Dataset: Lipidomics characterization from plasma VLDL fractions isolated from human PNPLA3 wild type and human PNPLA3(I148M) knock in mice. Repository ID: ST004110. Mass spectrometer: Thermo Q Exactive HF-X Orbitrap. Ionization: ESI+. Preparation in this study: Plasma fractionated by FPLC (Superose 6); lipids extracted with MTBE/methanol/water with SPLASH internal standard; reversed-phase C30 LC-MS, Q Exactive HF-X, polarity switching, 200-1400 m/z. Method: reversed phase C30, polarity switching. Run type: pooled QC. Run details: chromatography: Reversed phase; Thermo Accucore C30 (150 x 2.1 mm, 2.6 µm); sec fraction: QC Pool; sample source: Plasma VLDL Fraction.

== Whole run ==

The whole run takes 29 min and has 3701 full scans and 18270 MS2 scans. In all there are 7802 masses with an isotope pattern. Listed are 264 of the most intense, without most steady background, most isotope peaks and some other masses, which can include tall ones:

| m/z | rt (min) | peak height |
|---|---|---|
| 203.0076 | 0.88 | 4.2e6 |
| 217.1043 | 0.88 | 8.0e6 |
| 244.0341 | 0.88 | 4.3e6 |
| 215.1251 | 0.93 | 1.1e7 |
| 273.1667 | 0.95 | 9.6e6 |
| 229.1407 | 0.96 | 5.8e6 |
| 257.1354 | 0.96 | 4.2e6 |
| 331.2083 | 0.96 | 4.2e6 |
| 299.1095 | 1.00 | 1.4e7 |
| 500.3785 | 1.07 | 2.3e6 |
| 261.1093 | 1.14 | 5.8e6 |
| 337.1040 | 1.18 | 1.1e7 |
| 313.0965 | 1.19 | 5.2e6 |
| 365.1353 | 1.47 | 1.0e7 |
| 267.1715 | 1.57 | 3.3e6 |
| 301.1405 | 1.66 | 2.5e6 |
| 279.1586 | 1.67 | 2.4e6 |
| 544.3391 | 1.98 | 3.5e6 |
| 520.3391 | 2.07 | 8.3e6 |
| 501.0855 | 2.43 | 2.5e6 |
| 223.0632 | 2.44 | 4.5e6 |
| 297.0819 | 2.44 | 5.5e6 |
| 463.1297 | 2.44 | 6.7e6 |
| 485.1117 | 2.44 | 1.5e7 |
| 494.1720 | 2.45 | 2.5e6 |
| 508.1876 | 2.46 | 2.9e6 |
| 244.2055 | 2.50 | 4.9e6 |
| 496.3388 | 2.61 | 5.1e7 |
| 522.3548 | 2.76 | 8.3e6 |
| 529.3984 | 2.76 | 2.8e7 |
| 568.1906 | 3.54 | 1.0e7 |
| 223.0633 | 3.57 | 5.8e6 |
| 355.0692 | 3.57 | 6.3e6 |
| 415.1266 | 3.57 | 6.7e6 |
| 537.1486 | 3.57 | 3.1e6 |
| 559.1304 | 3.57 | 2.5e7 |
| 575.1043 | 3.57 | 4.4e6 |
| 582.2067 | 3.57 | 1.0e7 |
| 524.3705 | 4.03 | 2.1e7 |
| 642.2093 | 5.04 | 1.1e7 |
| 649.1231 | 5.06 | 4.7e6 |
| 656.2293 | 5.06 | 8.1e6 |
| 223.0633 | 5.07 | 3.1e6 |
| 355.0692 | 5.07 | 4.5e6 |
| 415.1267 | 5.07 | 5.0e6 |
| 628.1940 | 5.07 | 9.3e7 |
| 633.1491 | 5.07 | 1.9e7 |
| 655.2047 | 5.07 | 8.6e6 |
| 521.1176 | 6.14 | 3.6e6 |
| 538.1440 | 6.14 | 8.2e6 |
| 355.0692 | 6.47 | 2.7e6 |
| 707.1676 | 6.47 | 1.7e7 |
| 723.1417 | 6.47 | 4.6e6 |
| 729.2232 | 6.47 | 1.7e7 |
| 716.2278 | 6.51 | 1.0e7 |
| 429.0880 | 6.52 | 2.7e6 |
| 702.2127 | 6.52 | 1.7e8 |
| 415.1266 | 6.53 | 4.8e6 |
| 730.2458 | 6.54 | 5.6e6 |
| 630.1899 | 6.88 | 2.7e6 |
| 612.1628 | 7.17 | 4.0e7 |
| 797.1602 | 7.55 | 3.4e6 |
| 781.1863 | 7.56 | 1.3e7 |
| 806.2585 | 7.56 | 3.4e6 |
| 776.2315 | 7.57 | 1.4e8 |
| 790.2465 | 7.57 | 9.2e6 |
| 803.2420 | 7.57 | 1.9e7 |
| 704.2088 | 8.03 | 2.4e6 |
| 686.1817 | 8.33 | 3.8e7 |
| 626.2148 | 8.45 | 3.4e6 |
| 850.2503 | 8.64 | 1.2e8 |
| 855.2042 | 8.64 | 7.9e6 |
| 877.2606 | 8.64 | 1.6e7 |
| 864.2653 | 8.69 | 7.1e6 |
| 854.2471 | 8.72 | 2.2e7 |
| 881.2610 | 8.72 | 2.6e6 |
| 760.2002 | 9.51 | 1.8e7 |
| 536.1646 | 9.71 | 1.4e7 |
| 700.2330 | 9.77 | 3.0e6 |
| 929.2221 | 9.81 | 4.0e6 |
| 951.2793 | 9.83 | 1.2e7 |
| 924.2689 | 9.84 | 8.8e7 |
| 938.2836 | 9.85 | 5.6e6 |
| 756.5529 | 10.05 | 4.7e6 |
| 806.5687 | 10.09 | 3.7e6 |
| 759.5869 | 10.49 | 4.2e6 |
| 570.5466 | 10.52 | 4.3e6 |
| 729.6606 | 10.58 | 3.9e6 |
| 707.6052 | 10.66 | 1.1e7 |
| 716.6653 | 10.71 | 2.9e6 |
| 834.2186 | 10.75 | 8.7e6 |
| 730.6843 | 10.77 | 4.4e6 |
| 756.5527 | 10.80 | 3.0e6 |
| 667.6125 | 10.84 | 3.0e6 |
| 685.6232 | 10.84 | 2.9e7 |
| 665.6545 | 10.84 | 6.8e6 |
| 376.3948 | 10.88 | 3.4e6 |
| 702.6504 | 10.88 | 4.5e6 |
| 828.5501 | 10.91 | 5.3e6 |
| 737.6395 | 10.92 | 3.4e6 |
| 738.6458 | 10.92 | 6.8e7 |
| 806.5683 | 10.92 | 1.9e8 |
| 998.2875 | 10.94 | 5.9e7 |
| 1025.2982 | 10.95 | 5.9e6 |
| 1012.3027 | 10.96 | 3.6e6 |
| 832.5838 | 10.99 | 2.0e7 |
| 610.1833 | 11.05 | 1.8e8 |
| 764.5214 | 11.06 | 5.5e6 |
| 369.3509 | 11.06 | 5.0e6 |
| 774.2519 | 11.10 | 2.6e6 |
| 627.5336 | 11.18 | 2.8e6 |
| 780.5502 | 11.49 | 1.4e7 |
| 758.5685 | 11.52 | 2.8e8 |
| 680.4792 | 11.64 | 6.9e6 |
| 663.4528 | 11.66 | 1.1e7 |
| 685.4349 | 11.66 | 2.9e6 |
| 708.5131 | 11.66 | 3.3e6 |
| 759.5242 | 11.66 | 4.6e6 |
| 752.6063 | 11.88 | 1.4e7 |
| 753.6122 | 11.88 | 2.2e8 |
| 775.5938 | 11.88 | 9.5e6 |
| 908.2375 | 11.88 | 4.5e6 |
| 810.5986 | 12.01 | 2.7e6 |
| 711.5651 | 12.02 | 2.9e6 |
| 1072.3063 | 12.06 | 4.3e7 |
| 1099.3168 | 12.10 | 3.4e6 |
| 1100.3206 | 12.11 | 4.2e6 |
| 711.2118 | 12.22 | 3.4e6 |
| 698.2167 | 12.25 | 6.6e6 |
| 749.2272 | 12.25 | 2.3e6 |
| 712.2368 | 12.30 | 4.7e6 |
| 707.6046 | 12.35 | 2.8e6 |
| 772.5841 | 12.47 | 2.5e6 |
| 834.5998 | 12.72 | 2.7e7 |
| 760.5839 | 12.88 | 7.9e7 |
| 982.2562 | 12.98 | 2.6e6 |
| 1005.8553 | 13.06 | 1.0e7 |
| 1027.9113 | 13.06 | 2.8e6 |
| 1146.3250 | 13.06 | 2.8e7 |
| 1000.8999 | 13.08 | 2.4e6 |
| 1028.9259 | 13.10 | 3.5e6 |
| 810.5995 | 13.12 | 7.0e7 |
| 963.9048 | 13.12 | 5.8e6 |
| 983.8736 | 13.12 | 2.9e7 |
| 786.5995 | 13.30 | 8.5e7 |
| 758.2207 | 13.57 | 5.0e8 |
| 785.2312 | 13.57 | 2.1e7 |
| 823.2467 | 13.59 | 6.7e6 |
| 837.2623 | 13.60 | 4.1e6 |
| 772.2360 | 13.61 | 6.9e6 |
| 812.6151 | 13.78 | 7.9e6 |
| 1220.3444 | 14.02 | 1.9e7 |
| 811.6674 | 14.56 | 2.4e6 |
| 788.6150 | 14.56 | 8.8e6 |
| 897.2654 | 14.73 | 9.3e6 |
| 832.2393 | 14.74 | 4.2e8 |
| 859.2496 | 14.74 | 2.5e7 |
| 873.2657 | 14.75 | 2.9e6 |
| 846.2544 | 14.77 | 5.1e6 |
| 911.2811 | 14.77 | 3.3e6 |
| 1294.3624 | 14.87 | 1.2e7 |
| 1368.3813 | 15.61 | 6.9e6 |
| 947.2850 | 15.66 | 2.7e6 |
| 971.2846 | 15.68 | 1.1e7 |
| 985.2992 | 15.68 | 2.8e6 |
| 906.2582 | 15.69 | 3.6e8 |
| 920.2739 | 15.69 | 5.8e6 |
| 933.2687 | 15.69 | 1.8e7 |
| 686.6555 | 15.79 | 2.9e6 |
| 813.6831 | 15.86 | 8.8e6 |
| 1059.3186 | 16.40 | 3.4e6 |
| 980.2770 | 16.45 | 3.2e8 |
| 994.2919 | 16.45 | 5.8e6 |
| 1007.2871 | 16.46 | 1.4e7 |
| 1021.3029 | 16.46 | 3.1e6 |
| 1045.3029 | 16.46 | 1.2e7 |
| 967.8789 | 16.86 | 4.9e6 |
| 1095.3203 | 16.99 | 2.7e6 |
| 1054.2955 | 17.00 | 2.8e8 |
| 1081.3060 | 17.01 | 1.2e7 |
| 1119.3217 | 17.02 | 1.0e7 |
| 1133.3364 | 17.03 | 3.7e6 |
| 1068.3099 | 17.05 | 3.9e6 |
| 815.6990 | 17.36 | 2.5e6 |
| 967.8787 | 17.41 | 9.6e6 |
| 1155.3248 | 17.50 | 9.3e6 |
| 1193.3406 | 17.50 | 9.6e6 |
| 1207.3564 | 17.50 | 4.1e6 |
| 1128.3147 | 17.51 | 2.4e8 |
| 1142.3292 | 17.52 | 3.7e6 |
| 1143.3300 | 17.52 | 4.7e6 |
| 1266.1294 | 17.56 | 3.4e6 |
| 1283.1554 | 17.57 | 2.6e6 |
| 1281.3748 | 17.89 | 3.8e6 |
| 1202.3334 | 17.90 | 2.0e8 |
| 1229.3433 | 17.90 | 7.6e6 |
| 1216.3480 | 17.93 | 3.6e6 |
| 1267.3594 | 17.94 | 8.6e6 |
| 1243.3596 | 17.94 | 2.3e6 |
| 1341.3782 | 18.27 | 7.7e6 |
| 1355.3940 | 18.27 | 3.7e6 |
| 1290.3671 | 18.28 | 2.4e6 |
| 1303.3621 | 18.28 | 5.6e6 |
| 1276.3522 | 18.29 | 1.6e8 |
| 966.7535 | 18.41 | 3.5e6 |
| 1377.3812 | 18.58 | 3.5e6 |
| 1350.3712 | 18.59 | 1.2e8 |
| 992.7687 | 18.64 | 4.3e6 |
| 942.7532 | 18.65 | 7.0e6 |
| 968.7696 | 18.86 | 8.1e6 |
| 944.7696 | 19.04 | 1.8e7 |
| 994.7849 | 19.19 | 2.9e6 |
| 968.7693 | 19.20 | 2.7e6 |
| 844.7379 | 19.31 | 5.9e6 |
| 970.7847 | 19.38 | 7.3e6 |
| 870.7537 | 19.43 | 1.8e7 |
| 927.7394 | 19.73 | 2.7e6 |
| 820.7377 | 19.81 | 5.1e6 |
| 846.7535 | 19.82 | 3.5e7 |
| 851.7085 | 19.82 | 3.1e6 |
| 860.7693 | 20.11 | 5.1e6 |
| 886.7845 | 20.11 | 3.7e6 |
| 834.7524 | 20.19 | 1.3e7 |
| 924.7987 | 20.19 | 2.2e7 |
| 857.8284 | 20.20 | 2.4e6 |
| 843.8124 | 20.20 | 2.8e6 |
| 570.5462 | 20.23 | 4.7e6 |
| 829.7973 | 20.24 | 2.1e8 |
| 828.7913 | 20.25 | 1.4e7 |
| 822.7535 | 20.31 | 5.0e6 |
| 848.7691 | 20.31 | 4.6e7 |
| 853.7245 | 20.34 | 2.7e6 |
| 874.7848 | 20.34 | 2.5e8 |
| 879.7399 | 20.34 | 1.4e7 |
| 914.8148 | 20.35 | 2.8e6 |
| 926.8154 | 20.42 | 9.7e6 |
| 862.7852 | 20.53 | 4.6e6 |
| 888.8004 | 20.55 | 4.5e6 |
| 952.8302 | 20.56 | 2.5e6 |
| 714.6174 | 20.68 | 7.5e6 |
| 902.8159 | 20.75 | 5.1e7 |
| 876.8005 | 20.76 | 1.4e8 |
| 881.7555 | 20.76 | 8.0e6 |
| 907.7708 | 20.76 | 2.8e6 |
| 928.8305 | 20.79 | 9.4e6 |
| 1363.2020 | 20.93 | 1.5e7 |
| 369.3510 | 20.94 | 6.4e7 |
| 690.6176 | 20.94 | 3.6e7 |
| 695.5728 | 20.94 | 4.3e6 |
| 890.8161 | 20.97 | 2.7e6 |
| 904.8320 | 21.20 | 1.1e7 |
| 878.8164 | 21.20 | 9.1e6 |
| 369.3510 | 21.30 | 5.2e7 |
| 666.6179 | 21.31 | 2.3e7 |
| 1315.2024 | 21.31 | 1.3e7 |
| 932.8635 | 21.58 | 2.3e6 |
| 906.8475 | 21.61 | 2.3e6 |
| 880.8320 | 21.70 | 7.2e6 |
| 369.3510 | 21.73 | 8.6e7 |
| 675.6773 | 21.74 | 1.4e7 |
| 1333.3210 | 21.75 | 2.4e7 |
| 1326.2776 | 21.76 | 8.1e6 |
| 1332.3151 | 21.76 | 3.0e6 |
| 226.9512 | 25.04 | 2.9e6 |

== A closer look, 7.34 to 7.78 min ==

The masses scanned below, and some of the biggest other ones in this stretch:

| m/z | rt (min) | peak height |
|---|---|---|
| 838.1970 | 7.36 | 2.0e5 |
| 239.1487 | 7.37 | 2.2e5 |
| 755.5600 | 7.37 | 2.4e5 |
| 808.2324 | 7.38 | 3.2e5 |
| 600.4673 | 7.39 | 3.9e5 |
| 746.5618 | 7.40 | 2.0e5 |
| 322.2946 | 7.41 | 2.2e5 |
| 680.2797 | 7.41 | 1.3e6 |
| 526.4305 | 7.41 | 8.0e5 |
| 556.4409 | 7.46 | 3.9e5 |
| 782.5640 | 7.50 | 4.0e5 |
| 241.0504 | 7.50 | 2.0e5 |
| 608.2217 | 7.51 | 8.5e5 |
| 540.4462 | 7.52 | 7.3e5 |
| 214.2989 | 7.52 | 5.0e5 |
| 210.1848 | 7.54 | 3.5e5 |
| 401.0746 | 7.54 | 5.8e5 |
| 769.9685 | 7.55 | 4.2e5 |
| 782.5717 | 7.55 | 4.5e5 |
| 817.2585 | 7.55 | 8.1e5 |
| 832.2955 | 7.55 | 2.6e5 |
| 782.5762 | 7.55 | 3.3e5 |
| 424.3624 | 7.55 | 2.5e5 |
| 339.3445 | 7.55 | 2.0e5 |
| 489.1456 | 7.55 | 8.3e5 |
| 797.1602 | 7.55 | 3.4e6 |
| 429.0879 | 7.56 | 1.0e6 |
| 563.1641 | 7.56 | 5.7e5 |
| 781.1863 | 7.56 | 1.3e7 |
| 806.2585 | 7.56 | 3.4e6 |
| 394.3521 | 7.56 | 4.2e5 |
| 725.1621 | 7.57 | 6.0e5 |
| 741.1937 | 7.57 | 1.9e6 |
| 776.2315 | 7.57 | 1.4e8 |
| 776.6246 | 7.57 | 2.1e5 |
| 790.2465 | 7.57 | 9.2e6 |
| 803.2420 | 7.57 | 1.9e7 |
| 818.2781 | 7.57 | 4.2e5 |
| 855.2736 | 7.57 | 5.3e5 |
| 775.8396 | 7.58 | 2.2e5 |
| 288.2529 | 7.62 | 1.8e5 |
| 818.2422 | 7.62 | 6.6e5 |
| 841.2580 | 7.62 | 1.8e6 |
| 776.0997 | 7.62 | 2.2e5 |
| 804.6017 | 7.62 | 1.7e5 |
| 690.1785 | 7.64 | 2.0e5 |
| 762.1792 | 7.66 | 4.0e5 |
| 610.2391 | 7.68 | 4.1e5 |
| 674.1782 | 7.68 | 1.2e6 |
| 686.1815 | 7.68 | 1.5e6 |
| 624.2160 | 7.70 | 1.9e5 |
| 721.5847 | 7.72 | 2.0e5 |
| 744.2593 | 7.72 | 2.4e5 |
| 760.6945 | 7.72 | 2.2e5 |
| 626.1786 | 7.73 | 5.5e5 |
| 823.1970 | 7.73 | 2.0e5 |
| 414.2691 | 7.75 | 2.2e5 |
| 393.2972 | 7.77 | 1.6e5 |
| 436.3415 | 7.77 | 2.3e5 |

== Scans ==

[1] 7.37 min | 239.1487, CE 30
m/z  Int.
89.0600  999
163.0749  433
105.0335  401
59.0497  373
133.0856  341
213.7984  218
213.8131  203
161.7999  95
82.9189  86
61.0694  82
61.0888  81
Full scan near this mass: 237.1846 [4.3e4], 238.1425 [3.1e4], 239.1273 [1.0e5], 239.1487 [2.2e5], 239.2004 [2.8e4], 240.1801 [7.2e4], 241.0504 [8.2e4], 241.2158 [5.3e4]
Composition C10H23O6+; not identified further. (p = 1.00) Class: Organooxygen compounds. May be an in-source fragment.

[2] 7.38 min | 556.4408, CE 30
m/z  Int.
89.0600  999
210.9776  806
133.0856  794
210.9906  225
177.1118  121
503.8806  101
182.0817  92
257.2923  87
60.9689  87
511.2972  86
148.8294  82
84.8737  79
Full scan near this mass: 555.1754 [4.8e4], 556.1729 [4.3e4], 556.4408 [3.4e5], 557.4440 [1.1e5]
Tentatively Octaethylene glycol monododecyl ether, CCCCCCCCCCCCOCCOCCOCCOCCOCCOCCOCCOCCO or a related isomer (C28H58O9, [M+NH4]+). (p = 0.53). Class: Organooxygen compounds.
Possible structures for C28H58O9 [M+NH4]+ (probability): Octaethylene glycol monododecyl ether, CCCCCCCCCCCCOCCOCCOCCOCCOCCOCCOCCOCCO, p=0.39; CCCCCCOCCOCCOCCOCCOCCOCCOCCOCCOCCCCCC, p=0.13; CCCCCCCOCCOCCOCCOCCOCCOCCOCCOCCOCCCCC, p=0.10; other, p=0.38

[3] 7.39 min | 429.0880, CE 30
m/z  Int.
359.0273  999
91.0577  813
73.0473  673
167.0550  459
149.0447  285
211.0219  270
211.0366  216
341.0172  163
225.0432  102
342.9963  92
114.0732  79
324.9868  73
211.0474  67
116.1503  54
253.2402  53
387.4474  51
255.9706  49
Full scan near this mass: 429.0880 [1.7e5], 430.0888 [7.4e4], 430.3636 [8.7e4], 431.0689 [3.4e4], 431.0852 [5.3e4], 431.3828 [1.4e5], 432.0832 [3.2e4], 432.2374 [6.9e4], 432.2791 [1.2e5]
Likely siloxane background ion. (p = 0.95)

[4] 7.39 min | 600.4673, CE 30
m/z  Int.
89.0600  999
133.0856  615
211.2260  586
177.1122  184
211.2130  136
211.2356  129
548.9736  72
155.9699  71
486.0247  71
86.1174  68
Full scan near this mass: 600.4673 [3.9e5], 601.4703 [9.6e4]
Tentatively Polidocanol, CCCCCCCCCCCCOCCOCCOCCOCCOCCOCCOCCOCCOCCO or a related isomer (C30H62O10, [M+NH4]+). (p = 0.57) Class: Organooxygen compounds. This scan alone may not settle the call.

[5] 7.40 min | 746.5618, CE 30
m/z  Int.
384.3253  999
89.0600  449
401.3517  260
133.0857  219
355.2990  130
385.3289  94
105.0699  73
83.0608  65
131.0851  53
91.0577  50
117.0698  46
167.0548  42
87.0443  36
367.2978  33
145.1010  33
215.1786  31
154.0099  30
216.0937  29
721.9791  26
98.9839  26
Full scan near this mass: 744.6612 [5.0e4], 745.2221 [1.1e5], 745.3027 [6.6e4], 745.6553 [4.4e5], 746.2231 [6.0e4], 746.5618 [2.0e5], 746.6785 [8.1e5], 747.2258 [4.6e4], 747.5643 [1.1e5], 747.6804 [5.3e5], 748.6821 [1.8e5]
Fragments with one fitting formula: 133.0857 C6H13O3+, 105.0699 C8H9+, 89.0600 C4H9O2+, 83.0608 C4H7N2+. Formula: undetermined. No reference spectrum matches. The spectrum may be mixed.

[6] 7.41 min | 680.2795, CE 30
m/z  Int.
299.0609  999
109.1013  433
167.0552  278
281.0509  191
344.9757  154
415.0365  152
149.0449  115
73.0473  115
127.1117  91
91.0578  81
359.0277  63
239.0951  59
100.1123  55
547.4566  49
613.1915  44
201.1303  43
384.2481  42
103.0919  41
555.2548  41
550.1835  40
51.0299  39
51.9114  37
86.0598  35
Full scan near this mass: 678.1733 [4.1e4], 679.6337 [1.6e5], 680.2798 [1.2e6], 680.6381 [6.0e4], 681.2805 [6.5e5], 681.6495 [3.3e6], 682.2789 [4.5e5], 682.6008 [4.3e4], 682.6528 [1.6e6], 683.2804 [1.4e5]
Fragments with one fitting formula: 149.0449 C5H9O5+, 127.1117 C8H15O+, 109.1013 C8H13+, 100.1123 C6H14N+. Formula: undetermined. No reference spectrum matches.

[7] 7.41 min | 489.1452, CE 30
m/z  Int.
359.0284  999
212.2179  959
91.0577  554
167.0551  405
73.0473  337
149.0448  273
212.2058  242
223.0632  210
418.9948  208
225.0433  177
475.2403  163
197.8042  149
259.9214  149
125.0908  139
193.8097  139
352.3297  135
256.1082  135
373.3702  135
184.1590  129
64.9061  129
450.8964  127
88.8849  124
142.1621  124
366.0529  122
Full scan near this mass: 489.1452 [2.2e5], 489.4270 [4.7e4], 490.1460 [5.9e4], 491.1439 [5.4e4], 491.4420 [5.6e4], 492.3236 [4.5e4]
Likely siloxane background ion. This scan alone may not settle the call. (p = 0.93)

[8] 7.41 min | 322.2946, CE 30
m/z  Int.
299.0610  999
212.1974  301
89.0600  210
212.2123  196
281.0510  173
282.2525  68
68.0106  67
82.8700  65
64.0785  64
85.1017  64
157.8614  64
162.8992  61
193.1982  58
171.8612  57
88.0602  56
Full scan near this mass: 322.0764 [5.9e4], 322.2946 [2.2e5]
Fragments with one fitting formula: 89.0600 C4H9O2+, 85.1017 C6H13+. Formula: undetermined. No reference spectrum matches.

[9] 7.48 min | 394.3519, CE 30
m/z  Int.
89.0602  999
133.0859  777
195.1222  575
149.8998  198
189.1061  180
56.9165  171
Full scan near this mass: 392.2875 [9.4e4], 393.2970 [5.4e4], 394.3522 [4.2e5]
Ion C21H48NO5+, likely [M+NH4]+ of C21H44O5; structure open. (p = 0.94). Class: Organooxygen compounds.
Possible structures for C21H44O5 [M+NH4]+ (probability): 2-[2-[2-(2-tridecoxyethoxy)ethoxy]ethoxy]ethanol, CCCCCCCCCCCCCOCCOCCOCCOCCO, p=0.16; CCCCCCCCCCCC(C)OCCOCCOCCOCCO (in silico), p=0.03; other, p=0.81

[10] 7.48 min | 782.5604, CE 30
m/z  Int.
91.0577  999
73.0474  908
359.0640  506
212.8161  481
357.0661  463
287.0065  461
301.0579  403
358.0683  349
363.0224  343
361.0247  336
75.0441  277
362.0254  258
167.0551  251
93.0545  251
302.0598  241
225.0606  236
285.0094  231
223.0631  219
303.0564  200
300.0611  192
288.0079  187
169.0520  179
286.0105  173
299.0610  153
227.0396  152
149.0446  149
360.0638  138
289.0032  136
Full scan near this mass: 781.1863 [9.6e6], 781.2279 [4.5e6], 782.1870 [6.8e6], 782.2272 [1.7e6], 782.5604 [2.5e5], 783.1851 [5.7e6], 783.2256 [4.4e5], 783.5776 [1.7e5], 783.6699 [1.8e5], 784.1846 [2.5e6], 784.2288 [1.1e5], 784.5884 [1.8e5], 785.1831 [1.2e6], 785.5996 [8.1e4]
Fragments with one fitting formula: 149.0446 C5H9O5+, 93.0545 C3H9O3+, 75.0441 C3H7O2+. Formula: undetermined. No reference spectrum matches. The spectrum may be mixed.

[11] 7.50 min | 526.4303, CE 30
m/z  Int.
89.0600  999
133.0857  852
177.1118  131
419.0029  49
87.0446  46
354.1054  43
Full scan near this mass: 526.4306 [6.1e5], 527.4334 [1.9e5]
Ion C27H60NO8+, likely [M+NH4]+ of C27H56O8; structure open. (p = 0.96). Class: Organooxygen compounds.
Possible structures for C27H56O8 [M+NH4]+ (probability): CCCCCCCCCCCCCOCCOCCOCCOCCOCCOCCOCCO, p=0.19; CCCCCCCCCCCC(C)OCCOCCOCCOCCOCCOCCOCCO (in silico), p=0.10; other, p=0.71

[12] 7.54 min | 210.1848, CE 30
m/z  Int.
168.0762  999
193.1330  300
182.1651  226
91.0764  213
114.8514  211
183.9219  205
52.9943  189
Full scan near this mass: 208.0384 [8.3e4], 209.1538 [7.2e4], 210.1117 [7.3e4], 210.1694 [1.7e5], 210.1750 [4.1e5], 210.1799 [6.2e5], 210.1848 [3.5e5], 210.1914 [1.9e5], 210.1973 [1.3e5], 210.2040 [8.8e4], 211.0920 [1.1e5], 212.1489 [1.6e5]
Composition C13H24NO+; not identified further. Another ion of the same compound would help confirm this. Some main peaks are unassigned, so the spectrum may be mixed. The spectrum may be mixed.

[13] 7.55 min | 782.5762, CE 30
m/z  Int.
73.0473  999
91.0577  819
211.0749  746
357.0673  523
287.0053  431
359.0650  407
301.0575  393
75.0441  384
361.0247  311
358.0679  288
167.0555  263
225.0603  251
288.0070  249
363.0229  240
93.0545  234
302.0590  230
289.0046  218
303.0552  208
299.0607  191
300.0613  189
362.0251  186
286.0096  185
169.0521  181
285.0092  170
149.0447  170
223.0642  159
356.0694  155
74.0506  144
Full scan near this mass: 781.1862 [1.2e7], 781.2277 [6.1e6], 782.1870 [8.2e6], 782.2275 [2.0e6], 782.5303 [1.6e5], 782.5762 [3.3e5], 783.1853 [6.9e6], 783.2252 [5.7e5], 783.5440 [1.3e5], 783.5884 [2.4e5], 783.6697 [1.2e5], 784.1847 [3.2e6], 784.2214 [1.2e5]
Fragments with one fitting formula: 149.0447 C5H9O5+, 93.0545 C3H9O3+, 75.0441 C3H7O2+. Formula: undetermined. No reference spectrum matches. The spectrum may be mixed.

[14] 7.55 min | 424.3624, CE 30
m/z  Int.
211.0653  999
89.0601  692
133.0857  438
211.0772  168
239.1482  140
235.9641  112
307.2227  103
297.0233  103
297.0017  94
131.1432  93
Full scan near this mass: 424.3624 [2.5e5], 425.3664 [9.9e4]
Best ion formula, uncertain: C22H50NO6+. This scan alone may not settle the call.

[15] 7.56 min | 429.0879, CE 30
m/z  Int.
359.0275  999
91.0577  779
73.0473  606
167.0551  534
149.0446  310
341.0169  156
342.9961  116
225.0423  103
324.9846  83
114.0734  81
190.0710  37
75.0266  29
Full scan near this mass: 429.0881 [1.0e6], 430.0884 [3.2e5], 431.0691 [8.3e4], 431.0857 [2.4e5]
Likely siloxane background ion. (p = 0.95)

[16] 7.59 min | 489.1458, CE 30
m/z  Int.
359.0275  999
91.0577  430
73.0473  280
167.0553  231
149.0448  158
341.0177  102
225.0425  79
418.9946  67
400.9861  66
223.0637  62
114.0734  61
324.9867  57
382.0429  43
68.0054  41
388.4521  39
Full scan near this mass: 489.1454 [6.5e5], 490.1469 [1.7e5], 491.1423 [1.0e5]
Likely siloxane background ion. (p = 0.95)

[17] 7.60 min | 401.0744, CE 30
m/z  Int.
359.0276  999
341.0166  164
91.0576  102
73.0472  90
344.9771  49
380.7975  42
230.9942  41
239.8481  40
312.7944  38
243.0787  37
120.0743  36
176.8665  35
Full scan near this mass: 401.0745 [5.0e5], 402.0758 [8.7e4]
Likely siloxane background ion. (p = 0.95)

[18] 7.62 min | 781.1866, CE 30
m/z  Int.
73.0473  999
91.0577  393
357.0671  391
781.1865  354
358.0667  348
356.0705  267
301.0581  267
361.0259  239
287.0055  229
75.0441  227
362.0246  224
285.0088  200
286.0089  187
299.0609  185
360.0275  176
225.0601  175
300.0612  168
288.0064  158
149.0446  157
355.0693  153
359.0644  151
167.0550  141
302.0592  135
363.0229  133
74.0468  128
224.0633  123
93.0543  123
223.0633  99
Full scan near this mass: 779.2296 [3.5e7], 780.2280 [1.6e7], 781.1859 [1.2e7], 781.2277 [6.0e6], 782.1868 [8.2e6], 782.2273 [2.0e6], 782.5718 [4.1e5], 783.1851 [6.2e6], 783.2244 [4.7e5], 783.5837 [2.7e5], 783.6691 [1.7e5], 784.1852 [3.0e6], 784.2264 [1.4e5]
Fragments with one fitting formula: 149.0446 C5H9O5+, 93.0543 C3H9O3+, 75.0441 C3H7O2+. Formula: undetermined. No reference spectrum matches.

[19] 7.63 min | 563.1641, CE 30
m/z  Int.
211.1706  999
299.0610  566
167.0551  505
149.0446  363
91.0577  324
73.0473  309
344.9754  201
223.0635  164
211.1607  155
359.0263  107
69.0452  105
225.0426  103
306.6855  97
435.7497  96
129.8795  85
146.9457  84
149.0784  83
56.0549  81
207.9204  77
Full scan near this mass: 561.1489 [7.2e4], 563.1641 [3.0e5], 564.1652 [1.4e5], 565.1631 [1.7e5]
Fragments with one fitting formula: 149.0446 C5H9O5+, 69.0452 C3H5N2+. Formula: undetermined. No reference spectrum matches.

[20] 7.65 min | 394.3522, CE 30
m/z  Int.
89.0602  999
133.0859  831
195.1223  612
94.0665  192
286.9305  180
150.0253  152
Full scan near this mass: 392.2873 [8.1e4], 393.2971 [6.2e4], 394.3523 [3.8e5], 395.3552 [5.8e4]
Ion C21H48NO5+, likely [M+NH4]+ of C21H44O5; structure open. (p = 0.95).
Possible structures for C21H44O5 [M+NH4]+ (probability): 2-[2-[2-(2-tridecoxyethoxy)ethoxy]ethoxy]ethanol, CCCCCCCCCCCCCOCCOCCOCCOCCO, p=0.09; 2-[2-[2-(2-tridecan-7-yloxyethoxy)ethoxy]ethoxy]ethanol, CCCCCCC(CCCCCC)OCCOCCOCCOCCO, p=0.06; CCCCCCCCCCCC(C)OCCOCCOCCOCCO (in silico), p=0.04; other, p=0.81

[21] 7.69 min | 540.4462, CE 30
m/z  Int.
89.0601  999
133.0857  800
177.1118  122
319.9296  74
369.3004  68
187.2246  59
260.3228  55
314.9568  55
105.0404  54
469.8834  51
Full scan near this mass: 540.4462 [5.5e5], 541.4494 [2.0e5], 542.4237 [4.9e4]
Tentatively CCCCCCCCCCCCCCOCCOCCOCCOCCOCCOCCOCCO or a related isomer (C28H58O8, [M+NH4]+). (p = 0.52). Class: Organooxygen compounds.
Possible structures for C28H58O8 [M+NH4]+ (probability): CCCCCCCCCCCCCCOCCOCCOCCOCCOCCOCCOCCO, p=0.35; other, p=0.65

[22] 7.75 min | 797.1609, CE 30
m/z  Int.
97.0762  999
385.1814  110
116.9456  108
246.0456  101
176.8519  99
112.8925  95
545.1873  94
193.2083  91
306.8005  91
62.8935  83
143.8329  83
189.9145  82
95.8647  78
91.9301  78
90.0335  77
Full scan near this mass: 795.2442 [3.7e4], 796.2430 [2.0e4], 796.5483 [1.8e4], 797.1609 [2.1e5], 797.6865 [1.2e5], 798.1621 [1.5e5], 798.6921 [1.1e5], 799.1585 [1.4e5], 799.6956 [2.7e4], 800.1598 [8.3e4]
Fragments with one fitting formula: 97.0762 C5H9N2+, 90.0335 C6H4N+. Formula: undetermined. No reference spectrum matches.

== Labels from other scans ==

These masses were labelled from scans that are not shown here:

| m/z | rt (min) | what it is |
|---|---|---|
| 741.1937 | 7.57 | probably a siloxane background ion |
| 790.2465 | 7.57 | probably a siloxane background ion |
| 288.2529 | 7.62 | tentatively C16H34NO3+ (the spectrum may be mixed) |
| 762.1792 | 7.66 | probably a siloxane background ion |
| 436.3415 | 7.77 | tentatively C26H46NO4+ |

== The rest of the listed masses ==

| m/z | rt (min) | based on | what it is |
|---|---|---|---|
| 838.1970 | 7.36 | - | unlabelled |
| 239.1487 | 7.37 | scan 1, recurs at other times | C10H23O6+ (perhaps background, or a peak's tail) |
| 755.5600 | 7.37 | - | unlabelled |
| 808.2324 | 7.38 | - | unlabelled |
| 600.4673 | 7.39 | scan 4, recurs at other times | tentatively Polidocanol or an isomer, C30H62O10 [M+NH4]+, usually a lab contaminant (perhaps background, or a peak's tail) |
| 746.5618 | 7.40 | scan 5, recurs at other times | unlabelled (perhaps background, or a peak's tail) |
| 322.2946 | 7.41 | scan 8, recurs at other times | unlabelled (perhaps background, or a peak's tail) |
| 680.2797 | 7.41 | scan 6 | unlabelled |
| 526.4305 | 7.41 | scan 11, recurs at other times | probably C27H56O8 [M+NH4]+ (perhaps background, or a peak's tail) |
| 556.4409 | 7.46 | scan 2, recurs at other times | tentatively Octaethylene glycol monododecyl ether or an isomer, C28H58O9 [M+NH4]+, usually a lab contaminant (perhaps background, or a peak's tail) |
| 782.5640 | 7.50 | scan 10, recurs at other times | unlabelled (perhaps background, or a peak's tail) |
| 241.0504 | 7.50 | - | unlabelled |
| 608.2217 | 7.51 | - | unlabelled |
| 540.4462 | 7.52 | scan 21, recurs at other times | tentatively CCCCCCCCCCCCCCOCCOCCOCCOCCOCCOCCOCCO or an isomer, C28H58O8 [M+NH4]+, usually a lab contaminant (perhaps background, or a peak's tail) |
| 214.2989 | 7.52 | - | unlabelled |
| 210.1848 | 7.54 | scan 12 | probably C13H24NO+ (the spectrum may be mixed) |
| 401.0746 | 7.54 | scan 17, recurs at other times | probably a siloxane background ion (perhaps background, or a peak's tail) |
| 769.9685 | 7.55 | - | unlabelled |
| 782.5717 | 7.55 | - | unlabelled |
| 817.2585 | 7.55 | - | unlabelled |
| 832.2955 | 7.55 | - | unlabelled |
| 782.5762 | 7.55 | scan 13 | unlabelled |
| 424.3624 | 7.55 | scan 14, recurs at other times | tentatively C22H50NO6+ (perhaps background, or a peak's tail) |
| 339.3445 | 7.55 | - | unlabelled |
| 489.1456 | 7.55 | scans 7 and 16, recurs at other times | probably a siloxane background ion (perhaps background, or a peak's tail) |
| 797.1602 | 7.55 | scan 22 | unlabelled |
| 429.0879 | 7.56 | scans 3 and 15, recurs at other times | probably a siloxane background ion (perhaps background, or a peak's tail) |
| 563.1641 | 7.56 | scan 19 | unlabelled |
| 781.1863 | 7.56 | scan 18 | unlabelled |
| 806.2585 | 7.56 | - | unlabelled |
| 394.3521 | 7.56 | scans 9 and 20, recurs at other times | probably C21H44O5 [M+NH4]+ (perhaps background, or a peak's tail) |
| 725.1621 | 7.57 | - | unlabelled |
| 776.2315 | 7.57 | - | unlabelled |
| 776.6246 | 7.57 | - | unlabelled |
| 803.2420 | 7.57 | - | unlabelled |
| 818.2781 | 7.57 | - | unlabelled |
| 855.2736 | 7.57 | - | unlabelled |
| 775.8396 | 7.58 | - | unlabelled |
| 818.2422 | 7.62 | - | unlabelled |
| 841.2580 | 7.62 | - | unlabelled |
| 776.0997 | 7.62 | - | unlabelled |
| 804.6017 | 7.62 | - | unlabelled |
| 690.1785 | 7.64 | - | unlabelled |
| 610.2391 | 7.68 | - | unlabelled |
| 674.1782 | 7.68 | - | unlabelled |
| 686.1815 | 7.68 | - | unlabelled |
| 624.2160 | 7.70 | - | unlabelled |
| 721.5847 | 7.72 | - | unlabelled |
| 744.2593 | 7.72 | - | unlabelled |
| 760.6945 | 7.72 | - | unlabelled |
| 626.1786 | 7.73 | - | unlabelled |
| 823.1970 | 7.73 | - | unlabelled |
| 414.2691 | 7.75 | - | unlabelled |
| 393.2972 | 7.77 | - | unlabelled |